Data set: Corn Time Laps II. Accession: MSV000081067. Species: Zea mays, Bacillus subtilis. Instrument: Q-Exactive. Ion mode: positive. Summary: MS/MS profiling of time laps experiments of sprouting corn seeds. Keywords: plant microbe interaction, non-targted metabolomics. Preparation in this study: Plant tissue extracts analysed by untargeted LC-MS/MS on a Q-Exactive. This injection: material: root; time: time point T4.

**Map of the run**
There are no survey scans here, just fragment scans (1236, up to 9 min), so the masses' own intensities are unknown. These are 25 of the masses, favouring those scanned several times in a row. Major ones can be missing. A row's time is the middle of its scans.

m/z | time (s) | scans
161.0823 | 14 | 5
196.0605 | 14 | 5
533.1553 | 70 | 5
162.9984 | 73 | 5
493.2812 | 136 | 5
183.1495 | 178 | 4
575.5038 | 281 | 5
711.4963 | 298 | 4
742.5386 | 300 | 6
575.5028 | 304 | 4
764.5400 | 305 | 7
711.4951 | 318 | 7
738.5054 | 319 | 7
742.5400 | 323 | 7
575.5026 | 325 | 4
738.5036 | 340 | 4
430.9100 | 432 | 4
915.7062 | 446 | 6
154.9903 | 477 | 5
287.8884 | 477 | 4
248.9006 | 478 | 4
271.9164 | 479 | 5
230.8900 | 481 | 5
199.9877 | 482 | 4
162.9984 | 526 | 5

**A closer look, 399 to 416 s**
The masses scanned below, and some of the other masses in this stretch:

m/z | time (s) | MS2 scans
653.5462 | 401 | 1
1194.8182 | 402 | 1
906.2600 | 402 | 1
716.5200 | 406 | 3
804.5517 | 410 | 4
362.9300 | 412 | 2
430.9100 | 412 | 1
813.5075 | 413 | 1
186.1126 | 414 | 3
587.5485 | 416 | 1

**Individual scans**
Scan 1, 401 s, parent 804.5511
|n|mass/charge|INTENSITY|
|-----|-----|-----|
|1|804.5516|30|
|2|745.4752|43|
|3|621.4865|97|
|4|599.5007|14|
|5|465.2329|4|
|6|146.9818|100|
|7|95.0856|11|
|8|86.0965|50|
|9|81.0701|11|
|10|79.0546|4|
The ion is C44H80NNaO8P+. Confidence 0.96. Class: Glycerophospholipids.
Peaks:
- 79.0546 = C6H7+
- 81.0701 = C6H9+
- 86.0965 = C5H12N+
- 95.0856 = C7H11+
- 146.9818 = C2H5NaO4P+
- 745.4752 = C41H71NaO8P+ loss of C3H9N
- 804.5516 = C44H80NNaO8P+ (precursor)

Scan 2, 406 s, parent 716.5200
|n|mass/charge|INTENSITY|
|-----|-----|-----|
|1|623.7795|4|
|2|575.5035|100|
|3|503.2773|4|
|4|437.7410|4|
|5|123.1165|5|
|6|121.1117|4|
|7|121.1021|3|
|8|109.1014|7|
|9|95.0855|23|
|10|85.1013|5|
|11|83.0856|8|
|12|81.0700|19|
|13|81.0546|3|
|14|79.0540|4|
PE 34:2, C39H74NO8P, [M+H]+; phosphatidylethanolamine by its class-specific fragments.
Peaks:
- 81.0700 = C6H9+
- 83.0856 = C6H11+
- 85.1013 = C6H13+
- 95.0855 = C7H11+
- 109.1014 = C8H13+
- 123.1165 = C9H15+
- 575.5035 = C37H67O4+

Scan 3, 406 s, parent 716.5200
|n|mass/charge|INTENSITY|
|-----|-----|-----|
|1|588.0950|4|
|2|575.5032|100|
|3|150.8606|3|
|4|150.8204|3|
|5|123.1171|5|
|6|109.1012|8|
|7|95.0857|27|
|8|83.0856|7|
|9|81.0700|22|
Level 3: PE 34:2 | C39H74NO8P | [M+H]+.
Peaks:
- 81.0700 = C6H9+
- 83.0856 = C6H11+
- 95.0857 = C7H11+
- 109.1012 = C8H13+
- 123.1171 = C9H15+
- 575.5032 = C37H67O4+

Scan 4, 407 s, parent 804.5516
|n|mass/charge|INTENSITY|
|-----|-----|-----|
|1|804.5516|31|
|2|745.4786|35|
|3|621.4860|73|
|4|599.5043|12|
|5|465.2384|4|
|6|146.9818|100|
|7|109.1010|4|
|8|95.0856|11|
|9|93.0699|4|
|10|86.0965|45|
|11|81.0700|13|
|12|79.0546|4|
The ion is C44H80NNaO8P+. Confidence 1.00. Class: Glycerophospholipids.
Peaks:
- 81.0700 = C6H9+
- 86.0965 = C5H12N+
- 95.0856 = C7H11+
- 146.9818 = C2H5NaO4P+
- 745.4786 = C41H71NaO8P+ loss of C3H9N
- 804.5516 = C44H80NNaO8P+ (precursor)

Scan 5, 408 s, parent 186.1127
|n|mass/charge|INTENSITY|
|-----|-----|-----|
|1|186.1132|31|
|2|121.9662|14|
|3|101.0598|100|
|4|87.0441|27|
The ion is C9H16NO3+. Confidence 0.99.
Peaks:
- 87.0441 = C4H7O2+ loss of C5H9NO
- 101.0598 = C5H9O2+ loss of C4H7NO
- 186.1132 = C9H16NO3+ (precursor)

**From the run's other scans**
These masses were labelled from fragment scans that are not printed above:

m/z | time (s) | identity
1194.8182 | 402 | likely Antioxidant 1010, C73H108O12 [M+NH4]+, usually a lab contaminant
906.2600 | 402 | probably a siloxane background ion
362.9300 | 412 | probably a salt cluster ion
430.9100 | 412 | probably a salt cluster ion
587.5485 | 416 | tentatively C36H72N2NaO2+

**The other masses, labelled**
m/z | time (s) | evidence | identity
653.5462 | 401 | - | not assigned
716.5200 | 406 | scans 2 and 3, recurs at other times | PE 34:2, C39H74NO8P [M+H]+ (perhaps background, or a peak's tail)
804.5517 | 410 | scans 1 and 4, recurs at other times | C44H80NNaO8P+ (perhaps background, or a peak's tail)
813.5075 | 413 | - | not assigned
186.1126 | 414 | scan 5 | C9H16NO3+